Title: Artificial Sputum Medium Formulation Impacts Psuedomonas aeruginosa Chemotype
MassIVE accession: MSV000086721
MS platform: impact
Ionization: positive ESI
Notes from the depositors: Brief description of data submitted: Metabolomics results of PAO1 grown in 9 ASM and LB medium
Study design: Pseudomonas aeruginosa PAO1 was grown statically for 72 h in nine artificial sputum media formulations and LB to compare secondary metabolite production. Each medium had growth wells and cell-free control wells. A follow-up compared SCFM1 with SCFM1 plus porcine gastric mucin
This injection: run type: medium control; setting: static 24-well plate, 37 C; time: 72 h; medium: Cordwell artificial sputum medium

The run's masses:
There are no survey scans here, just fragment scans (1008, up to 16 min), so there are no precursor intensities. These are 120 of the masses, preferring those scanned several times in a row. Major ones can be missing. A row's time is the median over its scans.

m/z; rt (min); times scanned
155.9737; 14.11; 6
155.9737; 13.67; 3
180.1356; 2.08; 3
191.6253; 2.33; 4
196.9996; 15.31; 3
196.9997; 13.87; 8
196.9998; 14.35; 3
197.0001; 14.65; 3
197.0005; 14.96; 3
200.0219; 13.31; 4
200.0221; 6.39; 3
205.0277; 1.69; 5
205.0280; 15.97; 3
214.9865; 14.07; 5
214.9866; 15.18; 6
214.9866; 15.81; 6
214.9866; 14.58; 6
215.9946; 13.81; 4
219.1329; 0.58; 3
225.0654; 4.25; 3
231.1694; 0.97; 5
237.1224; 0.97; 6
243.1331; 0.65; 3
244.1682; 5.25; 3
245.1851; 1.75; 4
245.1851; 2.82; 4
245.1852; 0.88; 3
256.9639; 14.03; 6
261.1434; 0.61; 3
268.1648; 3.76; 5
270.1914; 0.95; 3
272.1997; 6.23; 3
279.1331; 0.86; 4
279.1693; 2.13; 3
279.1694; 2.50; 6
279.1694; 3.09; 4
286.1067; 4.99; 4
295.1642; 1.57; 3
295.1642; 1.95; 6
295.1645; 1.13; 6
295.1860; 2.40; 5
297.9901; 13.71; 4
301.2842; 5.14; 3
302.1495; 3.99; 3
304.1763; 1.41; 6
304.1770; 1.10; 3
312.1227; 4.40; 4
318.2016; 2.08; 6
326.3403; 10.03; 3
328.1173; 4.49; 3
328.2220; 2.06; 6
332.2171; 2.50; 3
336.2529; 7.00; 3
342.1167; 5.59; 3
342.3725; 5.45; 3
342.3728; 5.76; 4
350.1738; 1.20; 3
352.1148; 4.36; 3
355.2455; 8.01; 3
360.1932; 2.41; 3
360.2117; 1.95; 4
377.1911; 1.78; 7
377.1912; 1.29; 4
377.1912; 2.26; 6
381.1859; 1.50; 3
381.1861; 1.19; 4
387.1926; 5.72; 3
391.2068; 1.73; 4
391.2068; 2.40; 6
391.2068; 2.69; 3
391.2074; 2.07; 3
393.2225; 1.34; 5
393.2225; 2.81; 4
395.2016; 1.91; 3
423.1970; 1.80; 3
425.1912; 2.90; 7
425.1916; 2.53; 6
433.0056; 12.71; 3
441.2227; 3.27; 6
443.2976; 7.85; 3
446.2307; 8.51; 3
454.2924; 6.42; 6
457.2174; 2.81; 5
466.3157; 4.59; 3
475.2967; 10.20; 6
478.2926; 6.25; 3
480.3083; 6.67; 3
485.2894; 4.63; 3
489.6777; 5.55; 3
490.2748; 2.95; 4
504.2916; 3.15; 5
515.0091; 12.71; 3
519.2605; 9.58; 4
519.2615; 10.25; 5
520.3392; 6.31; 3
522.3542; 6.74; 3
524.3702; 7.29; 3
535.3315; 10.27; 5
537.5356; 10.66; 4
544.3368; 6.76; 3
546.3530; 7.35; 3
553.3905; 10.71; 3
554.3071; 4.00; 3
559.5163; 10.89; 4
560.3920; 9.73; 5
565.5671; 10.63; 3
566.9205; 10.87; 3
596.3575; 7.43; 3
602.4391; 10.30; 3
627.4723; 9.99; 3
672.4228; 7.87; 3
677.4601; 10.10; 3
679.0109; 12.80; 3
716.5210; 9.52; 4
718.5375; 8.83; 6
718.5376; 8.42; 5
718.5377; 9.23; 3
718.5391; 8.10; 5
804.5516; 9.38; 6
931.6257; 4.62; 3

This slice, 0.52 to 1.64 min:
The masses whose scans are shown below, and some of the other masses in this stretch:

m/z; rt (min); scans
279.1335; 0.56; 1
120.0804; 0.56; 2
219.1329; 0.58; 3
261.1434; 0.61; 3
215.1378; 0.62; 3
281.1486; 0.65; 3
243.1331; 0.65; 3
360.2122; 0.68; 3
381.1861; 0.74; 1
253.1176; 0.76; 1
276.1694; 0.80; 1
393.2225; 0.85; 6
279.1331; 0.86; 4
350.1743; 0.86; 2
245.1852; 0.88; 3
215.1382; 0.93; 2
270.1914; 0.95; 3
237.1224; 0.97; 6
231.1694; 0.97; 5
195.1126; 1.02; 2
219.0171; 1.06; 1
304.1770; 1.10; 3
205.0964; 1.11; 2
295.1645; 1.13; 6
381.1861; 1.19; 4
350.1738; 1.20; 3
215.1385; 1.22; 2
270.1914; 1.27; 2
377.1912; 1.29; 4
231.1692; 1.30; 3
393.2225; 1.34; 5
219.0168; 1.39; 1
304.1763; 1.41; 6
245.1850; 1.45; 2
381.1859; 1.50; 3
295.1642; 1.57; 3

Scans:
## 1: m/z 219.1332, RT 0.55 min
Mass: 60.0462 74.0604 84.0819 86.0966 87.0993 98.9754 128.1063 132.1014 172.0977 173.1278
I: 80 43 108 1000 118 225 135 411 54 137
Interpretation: Ion C9H19N2O4+, likely [M+H]+ of C9H18N2O4; structure open. Likely class: Carboxylic acids and derivatives.
Fragment ions:
173.1278 C8H17N2O2+ (CH2O2 lost)
132.1014 C6H14NO2+ (C3H5NO2 lost)
128.1063 C7H14NO+ (C2H5NO3 lost)
86.0966 C5H12N+
74.0604 C3H8NO+

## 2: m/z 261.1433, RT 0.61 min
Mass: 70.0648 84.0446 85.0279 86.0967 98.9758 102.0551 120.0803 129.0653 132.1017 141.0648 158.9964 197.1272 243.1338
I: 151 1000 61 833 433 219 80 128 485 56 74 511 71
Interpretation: Ion C11H21N2O5+, likely [M+H]+ of C11H20N2O5; structure open.
Fragment ions:
243.1338 C11H19N2O4+ (H2O lost)
197.1272 C10H17N2O2+ (CH2O2 + H2O lost)
141.0648 C6H9N2O2+
132.1017 C6H14NO2+
129.0653 C5H9N2O2+
120.0803 C8H10N+
102.0551 C4H8NO2+
86.0967 C5H12N+
85.0279 C4H5O2+
84.0446 C4H6NO+
70.0648 C4H8N+
Chance of each structure for C11H20N2O5 [M+H]+:
Glu-Leu, CC(C)CC(NC(=O)C(N)CCC(=O)O)C(=O)O: 0.50
glutamylisoleucine, CCC(C)C(NC(=O)C(N)CCC(=O)O)C(=O)O: 0.04
something else: 0.46

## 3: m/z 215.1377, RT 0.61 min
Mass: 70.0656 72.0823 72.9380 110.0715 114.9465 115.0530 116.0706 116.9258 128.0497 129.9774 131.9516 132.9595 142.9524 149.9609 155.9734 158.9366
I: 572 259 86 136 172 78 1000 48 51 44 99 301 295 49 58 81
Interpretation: Ion C10H19N2O3+, likely [M+H]+ of C10H18N2O3; structure open. Likely class: Carboxylic acids and derivatives.
Fragment ions:
116.0706 C5H10NO2+ (C5H9NO lost)
115.0530 C9H7+
70.0656 C4H8N+

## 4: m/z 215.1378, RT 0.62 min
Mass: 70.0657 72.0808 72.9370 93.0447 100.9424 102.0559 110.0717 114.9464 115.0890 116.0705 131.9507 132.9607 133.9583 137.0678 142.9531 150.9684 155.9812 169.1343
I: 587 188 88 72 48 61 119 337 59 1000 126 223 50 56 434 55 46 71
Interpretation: Ion C10H19N2O3+, likely [M+H]+ of C10H18N2O3; structure open. Likely class: Carboxylic acids and derivatives.
Fragment ions:
116.0705 C5H10NO2+ (C5H9NO lost)
93.0447 C5H5N2+
72.0808 C4H10N+
70.0657 C4H8N+

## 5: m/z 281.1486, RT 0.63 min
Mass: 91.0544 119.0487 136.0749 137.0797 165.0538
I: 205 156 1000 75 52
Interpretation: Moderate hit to Tyrosyl-Valine, CC(C)C(NC(=O)C(N)Cc1ccc(O)cc1)C(=O)O; C14H20N2O4 as [M+H]+. The formula is firmer than the structure. (Carboxylic acids and derivatives).
Fragment ions:
165.0538 C9H9O3+
136.0749 C8H10NO+
119.0487 C8H7O+
91.0544 C7H7+

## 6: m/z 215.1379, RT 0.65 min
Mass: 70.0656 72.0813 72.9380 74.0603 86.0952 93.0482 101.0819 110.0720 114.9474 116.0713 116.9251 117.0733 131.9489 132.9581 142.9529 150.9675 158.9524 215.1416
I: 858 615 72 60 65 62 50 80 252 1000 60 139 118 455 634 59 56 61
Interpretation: Ion C10H19N2O3+, likely [M+H]+ of C10H18N2O3; structure open. Likely class: Carboxylic acids and derivatives.
Fragment ions:
116.0713 C5H10NO2+ (C5H9NO lost)
86.0952 C5H12N+
74.0603 C3H8NO+
72.0813 C4H10N+
70.0656 C4H8N+
Chance of each structure for C10H18N2O3 [M+H]+:
Valylproline, CC(C)C(N)C(=O)N1CCCC1C(=O)O: 0.24
something else: 0.76

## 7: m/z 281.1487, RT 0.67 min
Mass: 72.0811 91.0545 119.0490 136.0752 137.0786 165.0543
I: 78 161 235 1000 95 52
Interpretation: [M+H]+ of Tyrosyl-Valine (C14H20N2O4); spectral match. CC(C)C(NC(=O)C(N)Cc1ccc(O)cc1)C(=O)O.
Fragment ions:
165.0543 C9H9O3+
136.0752 C8H10NO+ tyrosine immonium
119.0490 C8H7O+
91.0545 C7H7+ benzyl/tropylium
72.0811 C4H10N+ valine immonium

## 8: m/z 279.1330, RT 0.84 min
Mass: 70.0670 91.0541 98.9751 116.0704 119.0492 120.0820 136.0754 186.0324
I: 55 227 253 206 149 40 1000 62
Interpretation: Level 3: C14H18N2O4 | [M+H]+ | tyrosyl-proline or isomer | c1(CC(N)C(=O)N2CCCC2C(=O)O)ccc(O)cc1. (Organic acids and derivatives > Carboxylic acids and derivatives).
Fragment ions:
136.0754 C8H10NO+
119.0492 C8H7O+
116.0704 C5H10NO2+
91.0541 C7H7+

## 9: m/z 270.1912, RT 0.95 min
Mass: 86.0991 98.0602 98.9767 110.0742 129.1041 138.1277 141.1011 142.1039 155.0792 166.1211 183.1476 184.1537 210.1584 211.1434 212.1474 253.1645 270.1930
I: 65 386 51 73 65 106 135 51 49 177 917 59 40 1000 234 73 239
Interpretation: Ion C12H24N5O2+, likely [M+H]+ of C12H23N5O2; structure open. Likely class: Carboxylic acids and derivatives.
Fragment ions:
270.1930 C12H24N5O2+ precursor
253.1645 C12H21N4O2+ (NH3 lost)
211.1434 C11H19N2O2+ (CH5N3 lost)
210.1584 C11H20N3O+ (CH4N2O lost)
183.1476 C10H19N2O+ (C2H5N3O lost)
141.1011 C7H13N2O+
138.1277 C9H16N+
98.0602 C5H8NO+
Chance of each structure for C12H23N5O2 [M+H]+:
cyclo(L-Leu-Arg), CC(C)CC1NC(=O)C(CCCNC(=N)N)NC1=O: 0.44
CCC(C)C1NC(=O)C(CCCNC(=N)N)NC1=O (in silico): 0.07
something else: 0.49

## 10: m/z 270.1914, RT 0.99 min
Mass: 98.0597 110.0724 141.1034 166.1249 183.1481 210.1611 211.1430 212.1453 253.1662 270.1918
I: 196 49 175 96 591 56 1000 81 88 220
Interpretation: Ion C12H24N5O2+, likely [M+H]+ of C12H23N5O2; structure open. Likely class: Carboxylic acids and derivatives.
Fragment ions:
270.1918 C12H24N5O2+ precursor
253.1662 C12H21N4O2+ (NH3 lost)
211.1430 C11H19N2O2+ (CH5N3 lost)
183.1481 C10H19N2O+ (C2H5N3O lost)
98.0597 C5H8NO+
Chance of each structure for C12H23N5O2 [M+H]+:
cyclo(L-Leu-Arg), CC(C)CC1NC(=O)C(CCCNC(=N)N)NC1=O: 0.44
CCC(C)C1NC(=O)C(CCCNC(=N)N)NC1=O (in silico): 0.07
something else: 0.49

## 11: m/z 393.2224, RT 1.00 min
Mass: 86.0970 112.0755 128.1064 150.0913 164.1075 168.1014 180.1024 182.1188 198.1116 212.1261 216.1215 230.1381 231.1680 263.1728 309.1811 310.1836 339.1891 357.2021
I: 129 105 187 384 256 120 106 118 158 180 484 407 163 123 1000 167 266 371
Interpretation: Ion C17H33N2O8+, likely [M+H]+ of C17H32N2O8; structure open. Likely class: Carboxylic acids and derivatives.
Fragment ions:
357.2021 C17H29N2O6+ (2 H2O lost)
339.1891 C17H27N2O5+ (3 H2O lost)
309.1811 C16H25N2O4+
263.1728 C15H23N2O2+
231.1680 C11H23N2O3+
230.1381 C11H20NO4+
216.1215 C10H18NO4+
212.1261 C11H18NO3+
198.1116 C10H16NO3+
180.1024 C10H14NO2+
168.1014 C9H14NO2+
164.1075 C10H14NO+
150.0913 C9H12NO+
128.1064 C7H14NO+
112.0755 C6H10NO+
86.0970 C5H12N+

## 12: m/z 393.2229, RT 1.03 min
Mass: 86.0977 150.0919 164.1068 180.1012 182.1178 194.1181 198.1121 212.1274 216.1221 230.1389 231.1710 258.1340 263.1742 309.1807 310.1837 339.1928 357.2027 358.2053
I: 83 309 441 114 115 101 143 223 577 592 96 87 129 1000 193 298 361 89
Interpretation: Ion C17H33N2O8+, likely [M+H]+ of C17H32N2O8; structure open. Likely class: Carboxylic acids and derivatives.
Fragment ions:
357.2027 C17H29N2O6+ (2 H2O lost)
339.1928 C17H27N2O5+ (3 H2O lost)
309.1807 C16H25N2O4+
263.1742 C15H23N2O2+
258.1340 C12H20NO5+
231.1710 C11H23N2O3+
230.1389 C11H20NO4+
216.1221 C10H18NO4+
212.1274 C11H18NO3+
198.1121 C10H16NO3+
194.1181 C11H16NO2+
182.1178 C10H16NO2+
180.1012 C10H14NO2+
164.1068 C10H14NO+
150.0919 C9H12NO+

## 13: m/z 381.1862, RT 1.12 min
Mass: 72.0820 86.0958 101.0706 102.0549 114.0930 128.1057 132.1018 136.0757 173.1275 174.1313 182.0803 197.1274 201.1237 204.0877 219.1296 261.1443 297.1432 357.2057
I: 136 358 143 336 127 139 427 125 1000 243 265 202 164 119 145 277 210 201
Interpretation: Ion C15H29N2O9+, likely [M+H]+ of C15H28N2O9; structure open. Likely class: Carboxylic acids and derivatives.
Fragment ions:
297.1432 C14H21N2O5+
261.1443 C11H21N2O5+
204.0877 C11H12N2O2+•
201.1237 C9H17N2O3+
197.1274 C10H17N2O2+
182.0803 C9H12NO3+
173.1275 C8H17N2O2+
136.0757 C8H10NO+
132.1018 C6H14NO2+
128.1057 C7H14NO+
102.0549 C4H8NO2+
101.0706 C4H9N2O+
86.0958 C5H12N+

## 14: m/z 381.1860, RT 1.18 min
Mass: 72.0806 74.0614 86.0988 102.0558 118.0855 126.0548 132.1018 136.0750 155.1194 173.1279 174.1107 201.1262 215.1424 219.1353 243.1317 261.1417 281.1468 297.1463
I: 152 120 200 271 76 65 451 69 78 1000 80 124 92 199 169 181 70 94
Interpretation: Ion C15H29N2O9+, likely [M+H]+ of C15H28N2O9; structure open. Likely class: Carboxylic acids and derivatives.
Fragment ions:
261.1417 C11H21N2O5+
243.1317 C11H19N2O4+
201.1262 C14H17O+
174.1107 C8H16NO3+
173.1279 C8H17N2O2+
136.0750 C8H10NO+
132.1018 C6H14NO2+
126.0548 C6H8NO2+
118.0855 C5H12NO2+
72.0806 C4H10N+

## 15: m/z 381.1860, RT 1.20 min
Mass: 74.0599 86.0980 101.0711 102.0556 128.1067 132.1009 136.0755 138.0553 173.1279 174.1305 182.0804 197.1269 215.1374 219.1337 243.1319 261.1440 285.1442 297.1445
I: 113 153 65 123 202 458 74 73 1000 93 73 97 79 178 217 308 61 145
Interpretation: Ion C15H29N2O9+, likely [M+H]+ of C15H28N2O9; structure open. Likely class: Carboxylic acids and derivatives.
Fragment ions:
297.1445 C14H21N2O5+
285.1442 C13H21N2O5+
261.1440 C11H21N2O5+
243.1319 C11H19N2O4+
219.1337 C9H19N2O4+
215.1374 C10H19N2O3+
197.1269 C10H17N2O2+
182.0804 C9H12NO3+
173.1279 C8H17N2O2+
138.0553 C7H8NO2+
136.0755 C8H10NO+
132.1009 C6H14NO2+
128.1067 C7H14NO+
102.0556 C4H8NO2+
101.0711 C4H9N2O+
74.0599 C3H8NO+

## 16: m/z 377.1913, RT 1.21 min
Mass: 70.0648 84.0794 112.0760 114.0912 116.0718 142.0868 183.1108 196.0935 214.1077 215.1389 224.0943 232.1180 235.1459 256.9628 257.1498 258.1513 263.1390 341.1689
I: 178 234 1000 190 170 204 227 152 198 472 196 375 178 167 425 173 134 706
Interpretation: Ion C16H29N2O8+, likely [M+H]+ of C16H28N2O8; structure open. Likely class: Carboxylic acids and derivatives.
Fragment ions:
341.1689 C16H25N2O6+ (2 H2O lost)
263.1390 C14H19N2O3+
257.1498 C12H21N2O4+
232.1180 C10H18NO5+
215.1389 C10H19N2O3+
214.1077 C10H16NO4+
142.0868 C7H12NO2+
114.0912 C6H12NO+
112.0760 C6H10NO+
84.0794 C5H10N+
70.0648 C4H8N+
Chance of each structure for C16H28N2O8 [M+H]+:
CC(C)C(NC(=O)C1CCCN1CC1(O)OC(CO)C(O)C1O)C(=O)O (in silico): 0.12
CC(C)C(NC(=O)C1CCCN1CC(=O)C(O)C(O)C(O)CO)C(=O)O (in silico): 0.07
something else: 0.81

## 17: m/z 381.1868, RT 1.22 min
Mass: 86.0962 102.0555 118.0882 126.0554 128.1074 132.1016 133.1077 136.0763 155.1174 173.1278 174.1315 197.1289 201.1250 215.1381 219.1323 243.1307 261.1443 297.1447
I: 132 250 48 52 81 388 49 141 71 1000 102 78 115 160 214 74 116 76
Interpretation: Ion C15H29N2O9+, likely [M+H]+ of C15H28N2O9; structure open. Likely class: Carboxylic acids and derivatives.
Fragment ions:
297.1447 C14H21N2O5+
261.1443 C11H21N2O5+
219.1323 C9H19N2O4+
215.1381 C10H19N2O3+
197.1289 C10H17N2O2+
173.1278 C8H17N2O2+
155.1174 C8H15N2O+
136.0763 C8H10NO+
132.1016 C6H14NO2+
128.1074 C7H14NO+
126.0554 C6H8NO2+
102.0555 C4H8NO2+
86.0962 C5H12N+

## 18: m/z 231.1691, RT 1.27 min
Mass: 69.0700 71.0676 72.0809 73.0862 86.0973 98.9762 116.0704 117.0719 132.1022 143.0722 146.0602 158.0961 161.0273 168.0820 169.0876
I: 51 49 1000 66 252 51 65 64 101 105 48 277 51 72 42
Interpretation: Ion C11H23N2O3+, likely [M+H]+ of C11H22N2O3; structure open. Likely class: Carboxylic acids and derivatives.
Fragment ions:
132.1022 C6H14NO2+ (C5H9NO lost)
116.0704 C5H10NO2+
86.0973 C5H12N+
72.0809 C4H10N+
69.0700 C5H9+
Chance of each structure for C11H22N2O3 [M+H]+:
Valylleucine, CC(C)CC(NC(=O)C(N)C(C)C)C(=O)O: 0.10
ValylIsoleucine, CCC(C)C(NC(=O)C(N)C(C)C)C(=O)O: 0.03
something else: 0.87

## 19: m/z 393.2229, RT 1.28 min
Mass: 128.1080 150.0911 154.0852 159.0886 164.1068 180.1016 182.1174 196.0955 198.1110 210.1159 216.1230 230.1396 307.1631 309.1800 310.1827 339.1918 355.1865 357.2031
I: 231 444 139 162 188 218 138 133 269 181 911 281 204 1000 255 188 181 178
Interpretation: Ion C17H33N2O8+, likely [M+H]+ of C17H32N2O8; structure open. Likely class: Carboxylic acids and derivatives.
Fragment ions:
357.2031 C17H29N2O6+ (2 H2O lost)
339.1918 C17H27N2O5+ (3 H2O lost)
309.1800 C16H25N2O4+
307.1631 C16H23N2O4+
230.1396 C11H20NO4+
216.1230 C10H18NO4+
210.1159 C14H14N2+•
198.1110 C10H16NO3+
196.0955 C10H14NO3+
182.1174 C10H16NO2+
180.1016 C10H14NO2+
164.1068 C10H14NO+
154.0852 C8H12NO2+
150.0911 C9H12NO+

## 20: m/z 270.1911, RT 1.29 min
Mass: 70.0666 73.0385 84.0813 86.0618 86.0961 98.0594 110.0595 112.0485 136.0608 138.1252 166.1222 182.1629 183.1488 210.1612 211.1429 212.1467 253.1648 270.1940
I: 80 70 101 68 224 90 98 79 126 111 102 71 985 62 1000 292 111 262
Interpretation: Ion C12H24N5O2+, likely [M+H]+ of C12H23N5O2; structure open. Likely class: Carboxylic acids and derivatives.
Fragment ions:
270.1940 C12H24N5O2+ precursor
253.1648 C12H21N4O2+ (NH3 lost)
211.1429 C11H19N2O2+ (CH5N3 lost)
183.1488 C10H19N2O+ (C2H5N3O lost)
166.1222 C10H16NO+
136.0608 C5H6N5+
110.0595 C6H8NO+
98.0594 C5H8NO+
86.0961 C5H12N+
84.0813 C5H10N+
73.0385 C2H5N2O+
Chance of each structure for C12H23N5O2 [M+H]+:
cyclo(L-Leu-Arg), CC(C)CC1NC(=O)C(CCCNC(=N)N)NC1=O: 0.28
CCC(C)C1NC(=O)C(CCCNC(=N)N)NC1=O (in silico): 0.08
something else: 0.64

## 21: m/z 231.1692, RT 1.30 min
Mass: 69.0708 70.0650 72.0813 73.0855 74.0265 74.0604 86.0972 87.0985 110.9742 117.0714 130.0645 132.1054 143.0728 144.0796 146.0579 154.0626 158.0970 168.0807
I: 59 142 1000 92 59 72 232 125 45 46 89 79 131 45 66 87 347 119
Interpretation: Ion C11H23N2O3+, likely [M+H]+ of C11H22N2O3; structure open. Likely class: Carboxylic acids and derivatives.
Fragment ions:
86.0972 C5H12N+
74.0604 C3H8NO+
72.0813 C4H10N+
70.0650 C4H8N+
69.0708 C5H9+

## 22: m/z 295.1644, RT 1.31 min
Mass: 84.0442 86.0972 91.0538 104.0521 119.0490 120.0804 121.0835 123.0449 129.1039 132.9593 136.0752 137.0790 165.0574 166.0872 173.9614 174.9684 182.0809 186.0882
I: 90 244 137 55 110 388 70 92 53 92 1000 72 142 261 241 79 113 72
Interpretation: Ion C15H23N2O4+, likely [M+H]+ of C15H22N2O4; structure open. Likely class: Carboxylic acids and derivatives.
Fragment ions:
182.0809 C9H12NO3+
165.0574 C12H7N+•
136.0752 C8H10NO+
120.0804 C8H10N+
119.0490 C8H7O+
91.0538 C7H7+
86.0972 C5H12N+
84.0442 C4H6NO+
Chance of each structure for C15H22N2O4 [M+H]+:
H-Leu-Tyr-OH, CC(C)CC(N)C(=O)NC(Cc1ccc(O)cc1)C(=O)O: 0.05
H-Tyr-Leu-OH, CC(C)CC(NC(=O)C(N)Cc1ccc(O)cc1)C(=O)O: 0.04
CC(C)C(CN)C(=O)NC(Cc1ccc(O)cc1)C(=O)O: 0.03
something else: 0.88

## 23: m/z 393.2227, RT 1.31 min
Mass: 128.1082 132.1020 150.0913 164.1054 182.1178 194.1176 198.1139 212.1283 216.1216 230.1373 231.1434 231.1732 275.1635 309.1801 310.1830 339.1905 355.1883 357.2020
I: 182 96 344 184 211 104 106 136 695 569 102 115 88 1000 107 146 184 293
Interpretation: Ion C17H33N2O8+, likely [M+H]+ of C17H32N2O8; structure open. Likely class: Carboxylic acids and derivatives.
Fragment ions:
357.2020 C17H29N2O6+ (2 H2O lost)
339.1905 C17H27N2O5+ (3 H2O lost)
309.1801 C16H25N2O4+
231.1732 C16H23O+
230.1373 C11H20NO4+
216.1216 C10H18NO4+
212.1283 C11H18NO3+
198.1139 C13H14N2+•
194.1176 C11H16NO2+
182.1178 C10H16NO2+
164.1054 C10H14NO+
150.0913 C9H12NO+
132.1020 C6H14NO2+

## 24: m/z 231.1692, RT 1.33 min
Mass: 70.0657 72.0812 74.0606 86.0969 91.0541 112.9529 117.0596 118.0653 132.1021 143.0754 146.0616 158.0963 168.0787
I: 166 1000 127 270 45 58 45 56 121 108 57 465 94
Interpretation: Ion C11H23N2O3+, likely [M+H]+ of C11H22N2O3; structure open. Likely class: Carboxylic acids and derivatives.
Fragment ions:
132.1021 C6H14NO2+ (C5H9NO lost)
118.0653 C8H8N+
91.0541 C7H7+
86.0969 C5H12N+
74.0606 C3H8NO+
72.0812 C4H10N+
70.0657 C4H8N+
Chance of each structure for C11H22N2O3 [M+H]+:
Valylleucine, CC(C)CC(NC(=O)C(N)C(C)C)C(=O)O: 0.24
ValylIsoleucine, CCC(C)C(NC(=O)C(N)C(C)C)C(=O)O: 0.06
something else: 0.70

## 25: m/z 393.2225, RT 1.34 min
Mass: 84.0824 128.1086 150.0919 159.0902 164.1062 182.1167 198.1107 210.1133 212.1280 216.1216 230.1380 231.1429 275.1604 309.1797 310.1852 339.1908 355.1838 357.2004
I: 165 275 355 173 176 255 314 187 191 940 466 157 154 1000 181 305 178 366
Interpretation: Ion C17H33N2O8+, likely [M+H]+ of C17H32N2O8; structure open. Likely class: Carboxylic acids and derivatives.
Fragment ions:
357.2004 C17H29N2O6+ (2 H2O lost)
339.1908 C17H27N2O5+ (3 H2O lost)
309.1797 C16H25N2O4+
275.1604 C12H23N2O5+
230.1380 C11H20NO4+
216.1216 C10H18NO4+
212.1280 C11H18NO3+
210.1133 C11H16NO3+
198.1107 C10H16NO3+
182.1167 C10H16NO2+
164.1062 C10H14NO+
159.0902 C10H11N2+
150.0919 C9H12NO+

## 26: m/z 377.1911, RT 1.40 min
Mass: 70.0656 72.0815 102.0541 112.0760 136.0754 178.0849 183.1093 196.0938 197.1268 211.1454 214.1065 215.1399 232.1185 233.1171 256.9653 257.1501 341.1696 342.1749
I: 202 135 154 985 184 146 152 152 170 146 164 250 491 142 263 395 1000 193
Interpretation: Ion C16H29N2O8+, likely [M+H]+ of C16H28N2O8; structure open.
Fragment ions:
341.1696 C16H25N2O6+ (2 H2O lost)
257.1501 C12H21N2O4+
233.1171 C14H17O3+
232.1185 C10H18NO5+
214.1065 C10H16NO4+
197.1268 C10H17N2O2+
178.0849 C10H12NO2+
136.0754 C8H10NO+
112.0760 C6H10NO+
102.0541 C4H8NO2+
72.0815 C4H10N+
70.0656 C4H8N+
Chance of each structure for C16H28N2O8 [M+H]+:
CC(C)C(NC(=O)C1CCCN1CC1(O)OC(CO)C(O)C1O)C(=O)O (in silico): 0.12
CC(C)C(NC(=O)C1CCCN1CC(=O)C(O)C(O)C(O)CO)C(=O)O (in silico): 0.07
something else: 0.81

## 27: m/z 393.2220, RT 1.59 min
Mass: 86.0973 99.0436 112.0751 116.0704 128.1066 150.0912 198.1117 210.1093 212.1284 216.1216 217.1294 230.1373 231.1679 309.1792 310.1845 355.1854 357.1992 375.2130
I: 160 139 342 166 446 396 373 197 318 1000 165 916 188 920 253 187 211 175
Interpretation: Ion C17H33N2O8+, likely [M+H]+ of C17H32N2O8; structure open. Likely class: Carboxylic acids and derivatives.
Fragment ions:
375.2130 C17H31N2O7+ (H2O lost)
357.1992 C17H29N2O6+ (2 H2O lost)
309.1792 C16H25N2O4+
231.1679 C11H23N2O3+
230.1373 C11H20NO4+
216.1216 C10H18NO4+
212.1284 C11H18NO3+
198.1117 C10H16NO3+
150.0912 C9H12NO+
128.1066 C7H14NO+
116.0704 C5H10NO2+
112.0751 C6H10NO+
99.0436 C5H7O2+
86.0973 C5H12N+

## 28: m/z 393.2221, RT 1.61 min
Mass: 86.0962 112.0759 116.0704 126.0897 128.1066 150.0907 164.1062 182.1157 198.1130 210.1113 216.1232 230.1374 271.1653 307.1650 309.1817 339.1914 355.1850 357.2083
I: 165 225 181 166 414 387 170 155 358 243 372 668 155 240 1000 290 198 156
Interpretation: Ion C17H33N2O8+, likely [M+H]+ of C17H32N2O8; structure open. Likely class: Carboxylic acids and derivatives. This scan alone may not settle the call.
Fragment ions:
339.1914 C17H27N2O5+ (3 H2O lost)
309.1817 C16H25N2O4+
307.1650 C16H23N2O4+
271.1653 C13H23N2O4+
230.1374 C11H20NO4+
216.1232 C10H18NO4+
210.1113 C11H16NO3+
198.1130 C10H16NO3+
182.1157 C10H16NO2+
164.1062 C10H14NO+
150.0907 C9H12NO+
128.1066 C7H14NO+
116.0704 C5H10NO2+
112.0759 C6H10NO+
86.0962 C5H12N+

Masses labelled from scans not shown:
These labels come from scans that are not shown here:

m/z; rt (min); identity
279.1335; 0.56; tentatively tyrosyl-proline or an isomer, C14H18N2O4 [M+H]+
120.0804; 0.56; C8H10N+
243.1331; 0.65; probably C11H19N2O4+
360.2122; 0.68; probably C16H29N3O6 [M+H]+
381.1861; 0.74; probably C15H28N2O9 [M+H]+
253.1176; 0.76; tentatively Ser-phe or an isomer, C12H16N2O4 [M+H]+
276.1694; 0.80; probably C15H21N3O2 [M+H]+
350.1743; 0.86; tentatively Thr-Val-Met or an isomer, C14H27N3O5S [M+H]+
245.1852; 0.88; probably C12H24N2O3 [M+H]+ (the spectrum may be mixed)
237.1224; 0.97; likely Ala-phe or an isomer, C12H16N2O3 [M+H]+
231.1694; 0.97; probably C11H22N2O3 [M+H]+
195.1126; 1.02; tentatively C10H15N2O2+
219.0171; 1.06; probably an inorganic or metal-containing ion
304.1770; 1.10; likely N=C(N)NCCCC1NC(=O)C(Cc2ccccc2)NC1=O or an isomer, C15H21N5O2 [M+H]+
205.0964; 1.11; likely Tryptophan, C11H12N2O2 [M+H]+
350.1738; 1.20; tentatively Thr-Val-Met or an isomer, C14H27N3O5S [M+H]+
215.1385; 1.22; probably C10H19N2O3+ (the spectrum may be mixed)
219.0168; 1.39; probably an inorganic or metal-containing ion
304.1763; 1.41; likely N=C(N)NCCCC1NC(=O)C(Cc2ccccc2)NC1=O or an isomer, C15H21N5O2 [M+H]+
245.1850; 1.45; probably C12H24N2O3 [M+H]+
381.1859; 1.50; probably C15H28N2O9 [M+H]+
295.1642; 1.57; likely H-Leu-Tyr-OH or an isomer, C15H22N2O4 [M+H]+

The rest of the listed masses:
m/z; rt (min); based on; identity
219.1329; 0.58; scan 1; probably C9H18N2O4 [M+H]+
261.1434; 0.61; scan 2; probably C11H20N2O5 [M+H]+
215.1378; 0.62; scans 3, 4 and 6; probably C10H18N2O3 [M+H]+
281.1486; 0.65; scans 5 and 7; putatively Tyrosyl-Valine, C14H20N2O4 [M+H]+
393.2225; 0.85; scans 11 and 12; probably C17H32N2O8 [M+H]+
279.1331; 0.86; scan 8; tentatively tyrosyl-proline or an isomer, C14H18N2O4 [M+H]+
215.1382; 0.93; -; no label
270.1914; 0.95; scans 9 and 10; probably C12H23N5O2 [M+H]+
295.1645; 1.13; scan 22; probably C15H22N2O4 [M+H]+
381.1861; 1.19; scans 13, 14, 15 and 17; probably C15H28N2O9 [M+H]+
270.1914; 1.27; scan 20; probably C12H23N5O2 [M+H]+
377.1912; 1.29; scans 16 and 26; probably C16H28N2O8 [M+H]+
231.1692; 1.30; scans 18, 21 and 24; probably C11H22N2O3 [M+H]+
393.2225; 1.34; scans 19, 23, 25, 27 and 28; probably C17H32N2O8 [M+H]+